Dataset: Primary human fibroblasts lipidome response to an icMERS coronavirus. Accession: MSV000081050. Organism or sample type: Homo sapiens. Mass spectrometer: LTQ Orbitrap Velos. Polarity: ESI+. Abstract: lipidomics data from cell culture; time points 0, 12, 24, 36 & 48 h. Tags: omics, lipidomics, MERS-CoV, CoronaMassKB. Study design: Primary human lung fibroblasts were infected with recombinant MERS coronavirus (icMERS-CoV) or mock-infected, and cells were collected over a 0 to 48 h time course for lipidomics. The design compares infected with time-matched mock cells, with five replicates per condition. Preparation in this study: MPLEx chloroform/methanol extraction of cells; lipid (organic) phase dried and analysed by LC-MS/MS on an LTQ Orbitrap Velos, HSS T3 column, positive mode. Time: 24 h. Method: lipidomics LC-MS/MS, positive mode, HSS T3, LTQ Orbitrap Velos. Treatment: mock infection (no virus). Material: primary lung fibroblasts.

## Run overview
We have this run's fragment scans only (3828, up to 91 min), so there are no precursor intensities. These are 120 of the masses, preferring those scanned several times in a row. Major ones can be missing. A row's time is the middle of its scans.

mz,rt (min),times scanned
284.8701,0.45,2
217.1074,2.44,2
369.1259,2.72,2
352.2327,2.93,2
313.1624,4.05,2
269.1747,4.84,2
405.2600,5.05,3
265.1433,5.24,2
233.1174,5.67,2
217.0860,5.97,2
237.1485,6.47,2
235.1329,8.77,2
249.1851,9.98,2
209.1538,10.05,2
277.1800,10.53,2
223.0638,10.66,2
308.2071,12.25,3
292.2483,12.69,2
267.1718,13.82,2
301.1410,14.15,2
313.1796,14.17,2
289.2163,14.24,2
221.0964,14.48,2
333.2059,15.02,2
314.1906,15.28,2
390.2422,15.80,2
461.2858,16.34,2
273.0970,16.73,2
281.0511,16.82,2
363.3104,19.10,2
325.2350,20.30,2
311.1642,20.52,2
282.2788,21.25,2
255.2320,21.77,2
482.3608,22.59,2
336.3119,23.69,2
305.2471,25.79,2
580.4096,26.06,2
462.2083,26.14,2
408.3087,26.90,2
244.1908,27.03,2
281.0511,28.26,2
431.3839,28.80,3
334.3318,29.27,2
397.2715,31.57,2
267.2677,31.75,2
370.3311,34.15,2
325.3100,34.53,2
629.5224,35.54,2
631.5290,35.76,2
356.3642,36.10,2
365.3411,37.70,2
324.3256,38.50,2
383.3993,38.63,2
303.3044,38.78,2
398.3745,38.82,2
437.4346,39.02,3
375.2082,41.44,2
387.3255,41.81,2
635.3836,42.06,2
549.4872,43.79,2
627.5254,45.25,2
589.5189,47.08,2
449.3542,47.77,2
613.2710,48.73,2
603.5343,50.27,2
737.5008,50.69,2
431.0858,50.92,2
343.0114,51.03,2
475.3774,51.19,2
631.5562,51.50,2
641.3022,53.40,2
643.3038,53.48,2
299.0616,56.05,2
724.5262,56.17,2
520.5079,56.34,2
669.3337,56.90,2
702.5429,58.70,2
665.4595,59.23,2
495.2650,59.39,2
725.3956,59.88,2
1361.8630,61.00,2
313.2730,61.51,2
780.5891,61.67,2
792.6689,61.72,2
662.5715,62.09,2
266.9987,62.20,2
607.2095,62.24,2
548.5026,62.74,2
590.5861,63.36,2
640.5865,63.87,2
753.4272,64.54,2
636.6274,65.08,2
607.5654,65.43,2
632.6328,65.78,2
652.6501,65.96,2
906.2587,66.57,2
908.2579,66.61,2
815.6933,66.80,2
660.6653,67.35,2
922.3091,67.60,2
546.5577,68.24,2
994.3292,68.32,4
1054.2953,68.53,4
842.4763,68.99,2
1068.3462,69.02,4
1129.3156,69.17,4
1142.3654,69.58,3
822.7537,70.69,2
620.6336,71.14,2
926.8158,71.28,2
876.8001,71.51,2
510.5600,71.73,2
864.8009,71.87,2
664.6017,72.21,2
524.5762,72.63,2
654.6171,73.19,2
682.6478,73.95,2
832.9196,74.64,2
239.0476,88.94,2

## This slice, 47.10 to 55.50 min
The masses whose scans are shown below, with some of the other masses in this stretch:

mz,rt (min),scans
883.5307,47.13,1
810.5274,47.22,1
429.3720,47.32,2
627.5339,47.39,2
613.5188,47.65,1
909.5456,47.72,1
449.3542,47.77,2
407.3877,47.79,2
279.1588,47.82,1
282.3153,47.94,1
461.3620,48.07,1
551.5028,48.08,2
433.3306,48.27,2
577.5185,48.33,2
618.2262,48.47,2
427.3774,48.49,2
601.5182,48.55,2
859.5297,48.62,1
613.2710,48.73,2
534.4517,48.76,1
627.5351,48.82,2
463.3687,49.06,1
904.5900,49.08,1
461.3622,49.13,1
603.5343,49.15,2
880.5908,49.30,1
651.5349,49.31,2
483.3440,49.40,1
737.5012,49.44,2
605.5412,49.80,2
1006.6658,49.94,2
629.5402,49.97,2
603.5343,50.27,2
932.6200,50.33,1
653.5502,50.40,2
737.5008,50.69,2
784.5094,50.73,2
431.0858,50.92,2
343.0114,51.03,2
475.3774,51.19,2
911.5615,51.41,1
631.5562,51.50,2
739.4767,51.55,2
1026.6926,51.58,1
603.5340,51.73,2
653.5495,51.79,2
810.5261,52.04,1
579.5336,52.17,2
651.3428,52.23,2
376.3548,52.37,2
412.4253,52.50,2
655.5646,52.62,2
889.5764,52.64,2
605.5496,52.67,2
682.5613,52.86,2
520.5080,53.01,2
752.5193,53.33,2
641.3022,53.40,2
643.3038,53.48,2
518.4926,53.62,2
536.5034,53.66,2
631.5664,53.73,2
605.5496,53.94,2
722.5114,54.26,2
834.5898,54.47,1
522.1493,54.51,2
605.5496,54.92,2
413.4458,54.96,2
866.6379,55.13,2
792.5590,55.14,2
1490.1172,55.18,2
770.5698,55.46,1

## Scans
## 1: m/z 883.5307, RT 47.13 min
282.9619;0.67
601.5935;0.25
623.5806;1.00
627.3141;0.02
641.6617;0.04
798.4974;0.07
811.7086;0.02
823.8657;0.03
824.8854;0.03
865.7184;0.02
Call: The ion is C45H81NaO13P+. A better scan would help confirm this.

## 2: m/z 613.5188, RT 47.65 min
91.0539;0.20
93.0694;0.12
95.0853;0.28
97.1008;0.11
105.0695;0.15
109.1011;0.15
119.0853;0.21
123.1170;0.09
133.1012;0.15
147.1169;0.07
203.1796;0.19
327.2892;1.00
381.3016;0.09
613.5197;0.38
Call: Tentative composition C40H69O4+.
Peak assignments:
91.0539: C7H7+
93.0694: C7H9+
95.0853: C7H11+
97.1008: C7H13+
105.0695: C8H9+
109.1011: C8H13+
119.0853: C9H11+
123.1170: C9H15+
133.1012: C10H13+
147.1169: C11H15+
203.1796: C15H23+
327.2892: C20H39O3+
381.3016: C23H41O4+
613.5197: C40H69O4+ precursor

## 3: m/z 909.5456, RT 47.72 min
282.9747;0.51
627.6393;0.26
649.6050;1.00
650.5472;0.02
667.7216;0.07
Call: Tentative composition C47H83NaO13P+. This ion alone may not settle the call.

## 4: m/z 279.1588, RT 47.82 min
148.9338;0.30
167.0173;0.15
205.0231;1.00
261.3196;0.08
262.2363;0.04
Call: Tentative composition C16H23O4+. Some main peaks are unassigned, so the spectrum may be mixed.

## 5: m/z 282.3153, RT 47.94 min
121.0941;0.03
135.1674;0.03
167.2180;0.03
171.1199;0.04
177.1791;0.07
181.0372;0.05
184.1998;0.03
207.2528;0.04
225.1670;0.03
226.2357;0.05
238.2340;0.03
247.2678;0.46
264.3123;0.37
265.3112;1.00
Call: Tentative composition C19H40N+. A better scan would help confirm this. Some main peaks are unassigned, so the spectrum may be mixed.

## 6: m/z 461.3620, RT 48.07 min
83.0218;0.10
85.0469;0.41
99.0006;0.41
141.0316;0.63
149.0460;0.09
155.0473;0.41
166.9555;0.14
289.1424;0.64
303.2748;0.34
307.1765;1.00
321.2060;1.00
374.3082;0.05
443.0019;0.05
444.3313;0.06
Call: The ion is C29H49O4+. A better scan would help confirm this. Some main peaks are unassigned, so the spectrum may be mixed.

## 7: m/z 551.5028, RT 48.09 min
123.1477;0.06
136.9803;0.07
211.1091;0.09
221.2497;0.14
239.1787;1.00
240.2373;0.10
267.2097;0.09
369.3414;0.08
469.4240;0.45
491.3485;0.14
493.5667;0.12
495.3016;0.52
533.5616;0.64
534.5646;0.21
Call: Tentative composition C35H67O4+.

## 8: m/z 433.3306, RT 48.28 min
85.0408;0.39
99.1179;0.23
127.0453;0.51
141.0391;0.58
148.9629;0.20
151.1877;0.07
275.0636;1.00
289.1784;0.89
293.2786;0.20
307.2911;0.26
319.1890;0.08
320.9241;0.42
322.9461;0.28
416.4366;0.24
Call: Tentative composition C27H45O4+. Some main peaks are unassigned, so the spectrum may be mixed.

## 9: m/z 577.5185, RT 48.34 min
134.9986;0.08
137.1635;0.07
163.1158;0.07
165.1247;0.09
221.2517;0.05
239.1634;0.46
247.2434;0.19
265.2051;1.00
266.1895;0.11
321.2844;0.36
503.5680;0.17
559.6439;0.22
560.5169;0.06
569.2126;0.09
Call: Tentative composition C37H69O4+.

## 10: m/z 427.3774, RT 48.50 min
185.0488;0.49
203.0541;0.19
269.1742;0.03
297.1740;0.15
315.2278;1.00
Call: The ion is C26H51O4+. A better scan would help confirm this. Some main peaks are unassigned, so the spectrum may be mixed.

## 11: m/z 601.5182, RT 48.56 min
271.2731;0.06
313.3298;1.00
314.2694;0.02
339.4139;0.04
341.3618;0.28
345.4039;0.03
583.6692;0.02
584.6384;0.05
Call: The ion is C39H69O4+. A better scan would help confirm this. Some main peaks are unassigned, so the spectrum may be mixed.

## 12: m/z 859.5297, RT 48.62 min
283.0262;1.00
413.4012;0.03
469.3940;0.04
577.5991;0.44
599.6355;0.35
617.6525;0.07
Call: Tentative composition C43H81NaO13P+. A better scan would help confirm this.

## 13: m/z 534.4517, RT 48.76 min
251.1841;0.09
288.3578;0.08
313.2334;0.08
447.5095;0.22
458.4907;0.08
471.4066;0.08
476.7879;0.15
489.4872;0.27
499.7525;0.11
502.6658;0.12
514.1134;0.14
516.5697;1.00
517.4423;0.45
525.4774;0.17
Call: Tentative composition C33H60NO4+. A better scan would help confirm this. Some main peaks are unassigned, so the spectrum may be mixed.

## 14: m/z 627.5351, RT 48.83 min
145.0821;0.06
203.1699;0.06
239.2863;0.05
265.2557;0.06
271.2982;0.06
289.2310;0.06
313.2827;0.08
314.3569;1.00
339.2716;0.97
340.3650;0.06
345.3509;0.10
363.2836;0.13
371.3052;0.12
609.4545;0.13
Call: The ion is C41H71O4+. A better scan would help confirm this. Some main peaks are unassigned, so the spectrum may be mixed.

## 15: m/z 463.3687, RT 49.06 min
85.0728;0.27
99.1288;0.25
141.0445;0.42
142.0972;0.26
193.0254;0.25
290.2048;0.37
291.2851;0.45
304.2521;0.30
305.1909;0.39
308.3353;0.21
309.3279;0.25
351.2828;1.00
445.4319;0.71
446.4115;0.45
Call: Fragments with one fitting formula: 142.0972 C6H12N3O+, 141.0445 C9H5N2+. No formula scored well. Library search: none.

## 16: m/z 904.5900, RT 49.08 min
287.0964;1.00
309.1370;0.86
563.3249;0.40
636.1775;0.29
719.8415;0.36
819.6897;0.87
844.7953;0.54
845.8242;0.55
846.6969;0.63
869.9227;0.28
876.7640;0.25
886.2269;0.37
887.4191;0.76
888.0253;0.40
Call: Tentative composition C47H87NO13P+.

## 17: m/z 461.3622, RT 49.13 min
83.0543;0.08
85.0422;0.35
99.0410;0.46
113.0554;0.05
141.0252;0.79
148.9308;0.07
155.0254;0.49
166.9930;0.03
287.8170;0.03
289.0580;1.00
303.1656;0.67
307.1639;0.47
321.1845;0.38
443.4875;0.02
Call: The ion is C29H49O4+. A better scan would help confirm this. Some main peaks are unassigned, so the spectrum may be mixed.

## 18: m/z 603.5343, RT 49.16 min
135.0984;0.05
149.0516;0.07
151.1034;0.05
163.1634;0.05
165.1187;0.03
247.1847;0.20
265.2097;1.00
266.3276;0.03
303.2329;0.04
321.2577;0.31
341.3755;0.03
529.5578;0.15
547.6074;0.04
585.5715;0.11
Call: Tentative composition C39H71O4+.

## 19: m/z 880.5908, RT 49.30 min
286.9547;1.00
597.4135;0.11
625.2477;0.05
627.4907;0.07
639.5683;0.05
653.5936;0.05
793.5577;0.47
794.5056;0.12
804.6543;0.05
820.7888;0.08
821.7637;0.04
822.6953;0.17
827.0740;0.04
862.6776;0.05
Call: Tentative composition C45H87NO13P+. Some main peaks are unassigned, so the spectrum may be mixed.

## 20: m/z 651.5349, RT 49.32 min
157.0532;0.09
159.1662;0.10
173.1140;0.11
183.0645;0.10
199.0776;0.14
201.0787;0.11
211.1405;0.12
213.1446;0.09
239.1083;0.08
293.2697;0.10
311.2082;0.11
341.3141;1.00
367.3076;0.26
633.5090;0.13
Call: The ion is C43H71O4+. A better scan would help confirm this. Some main peaks are unassigned, so the spectrum may be mixed.

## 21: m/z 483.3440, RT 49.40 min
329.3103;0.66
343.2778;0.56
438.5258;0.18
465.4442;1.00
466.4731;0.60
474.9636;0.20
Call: Tentative composition C29H48NaO4+. This ion alone may not settle the call.

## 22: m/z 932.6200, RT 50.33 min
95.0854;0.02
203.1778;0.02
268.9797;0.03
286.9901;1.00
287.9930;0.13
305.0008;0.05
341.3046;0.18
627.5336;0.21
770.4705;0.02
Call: A weak lead: PI 40:4, C49H87O13P, [M+NH4]+. A better scan would help confirm this. (p = 0.69).
Peak assignments:
341.3046: C21H41O3+
627.5336: C41H71O4+

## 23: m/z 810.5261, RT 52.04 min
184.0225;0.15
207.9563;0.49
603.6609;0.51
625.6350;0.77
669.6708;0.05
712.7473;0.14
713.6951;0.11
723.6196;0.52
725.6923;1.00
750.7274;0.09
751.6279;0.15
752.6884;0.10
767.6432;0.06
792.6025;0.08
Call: The ion is C42H78NNaO10P+. This ion alone may not settle the call. Some main peaks are unassigned, so the spectrum may be mixed.

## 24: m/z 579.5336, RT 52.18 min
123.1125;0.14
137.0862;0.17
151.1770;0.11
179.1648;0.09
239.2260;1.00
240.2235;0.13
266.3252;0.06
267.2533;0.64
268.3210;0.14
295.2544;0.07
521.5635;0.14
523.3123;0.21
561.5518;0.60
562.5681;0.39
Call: The ion is C37H71O4+. A better scan would help confirm this.

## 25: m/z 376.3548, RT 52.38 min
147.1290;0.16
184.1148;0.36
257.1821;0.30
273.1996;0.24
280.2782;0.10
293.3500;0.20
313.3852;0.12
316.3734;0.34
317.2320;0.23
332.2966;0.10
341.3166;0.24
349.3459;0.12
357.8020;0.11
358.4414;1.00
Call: Precursor loses H2O + NH3 to 341.3166. No formula scored well. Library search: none.

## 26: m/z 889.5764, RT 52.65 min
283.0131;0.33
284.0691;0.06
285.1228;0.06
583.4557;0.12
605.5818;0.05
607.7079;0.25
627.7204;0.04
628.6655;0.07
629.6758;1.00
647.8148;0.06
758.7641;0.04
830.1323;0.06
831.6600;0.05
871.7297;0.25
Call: Tentative composition C45H87NaO13P+. Some main peaks are unassigned, so the spectrum may be mixed.

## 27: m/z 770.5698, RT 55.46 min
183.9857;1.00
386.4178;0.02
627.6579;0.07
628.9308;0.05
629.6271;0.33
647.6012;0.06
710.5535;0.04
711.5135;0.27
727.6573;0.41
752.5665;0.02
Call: Tentative composition C43H81NO8P+. A better scan would help confirm this. Some main peaks are unassigned, so the spectrum may be mixed.

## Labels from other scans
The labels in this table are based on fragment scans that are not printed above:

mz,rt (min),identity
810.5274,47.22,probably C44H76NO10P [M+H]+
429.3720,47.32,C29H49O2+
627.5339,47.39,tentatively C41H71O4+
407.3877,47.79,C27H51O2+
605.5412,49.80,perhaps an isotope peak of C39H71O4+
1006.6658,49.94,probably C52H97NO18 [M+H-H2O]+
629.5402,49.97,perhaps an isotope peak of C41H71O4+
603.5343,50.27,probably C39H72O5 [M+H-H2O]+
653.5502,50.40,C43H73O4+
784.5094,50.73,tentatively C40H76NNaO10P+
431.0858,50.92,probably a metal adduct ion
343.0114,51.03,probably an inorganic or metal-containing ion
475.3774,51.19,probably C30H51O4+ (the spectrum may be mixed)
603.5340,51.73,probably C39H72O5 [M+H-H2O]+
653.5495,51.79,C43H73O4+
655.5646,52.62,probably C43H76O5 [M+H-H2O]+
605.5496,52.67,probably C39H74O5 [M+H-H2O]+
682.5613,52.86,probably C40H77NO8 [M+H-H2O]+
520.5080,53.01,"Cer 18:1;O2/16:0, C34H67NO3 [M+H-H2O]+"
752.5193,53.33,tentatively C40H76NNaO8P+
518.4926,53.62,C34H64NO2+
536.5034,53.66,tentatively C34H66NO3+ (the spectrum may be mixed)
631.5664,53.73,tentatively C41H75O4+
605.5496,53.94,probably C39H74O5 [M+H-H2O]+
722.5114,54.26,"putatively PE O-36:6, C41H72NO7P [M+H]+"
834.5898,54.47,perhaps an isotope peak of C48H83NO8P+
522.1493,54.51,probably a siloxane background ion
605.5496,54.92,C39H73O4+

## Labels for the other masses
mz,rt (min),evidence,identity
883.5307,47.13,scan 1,probably C45H81NaO13P+
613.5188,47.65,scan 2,tentatively C40H69O4+
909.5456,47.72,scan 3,tentatively C47H83NaO13P+
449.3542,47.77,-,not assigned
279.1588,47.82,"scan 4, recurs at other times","tentatively C16H23O4+ (the spectrum may be mixed) (perhaps background, or a peak's tail)"
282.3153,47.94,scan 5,tentatively C19H40N+ (the spectrum may be mixed)
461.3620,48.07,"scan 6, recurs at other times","probably C29H49O4+ (the spectrum may be mixed) (perhaps background, or a peak's tail)"
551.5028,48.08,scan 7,tentatively C35H67O4+
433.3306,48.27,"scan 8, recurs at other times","tentatively C27H45O4+ (the spectrum may be mixed) (perhaps background, or a peak's tail)"
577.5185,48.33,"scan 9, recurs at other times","tentatively C37H69O4+ (perhaps background, or a peak's tail)"
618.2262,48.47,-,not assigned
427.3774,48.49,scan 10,probably C26H51O4+ (the spectrum may be mixed)
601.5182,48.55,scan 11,probably C39H69O4+ (the spectrum may be mixed)
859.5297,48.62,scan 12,tentatively C43H81NaO13P+
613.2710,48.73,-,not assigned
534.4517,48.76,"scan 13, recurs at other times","tentatively C33H60NO4+ (the spectrum may be mixed) (perhaps background, or a peak's tail)"
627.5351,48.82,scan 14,probably C41H71O4+ (the spectrum may be mixed)
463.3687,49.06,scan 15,not assigned
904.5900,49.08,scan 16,tentatively C47H87NO13P+
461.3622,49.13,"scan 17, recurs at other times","probably C29H49O4+ (the spectrum may be mixed) (perhaps background, or a peak's tail)"
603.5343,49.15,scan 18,tentatively C39H71O4+
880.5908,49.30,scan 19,tentatively C45H87NO13P+ (the spectrum may be mixed)
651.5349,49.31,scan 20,probably C43H71O4+ (the spectrum may be mixed)
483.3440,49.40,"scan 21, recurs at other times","tentatively C29H48NaO4+ (perhaps background, or a peak's tail)"
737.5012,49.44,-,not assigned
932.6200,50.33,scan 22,"tentatively PI 40:4, C49H87O13P [M+NH4]+"
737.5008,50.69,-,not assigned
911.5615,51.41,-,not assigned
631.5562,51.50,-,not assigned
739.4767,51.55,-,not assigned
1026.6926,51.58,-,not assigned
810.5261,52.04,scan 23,probably C42H78NNaO10P+ (the spectrum may be mixed)
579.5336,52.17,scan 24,probably C37H71O4+
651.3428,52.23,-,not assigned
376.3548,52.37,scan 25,not assigned
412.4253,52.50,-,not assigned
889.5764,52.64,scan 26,tentatively C45H87NaO13P+ (the spectrum may be mixed)
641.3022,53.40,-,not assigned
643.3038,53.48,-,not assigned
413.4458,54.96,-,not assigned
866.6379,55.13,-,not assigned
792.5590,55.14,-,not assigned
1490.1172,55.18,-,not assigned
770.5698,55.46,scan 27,tentatively C43H81NO8P+ (the spectrum may be mixed)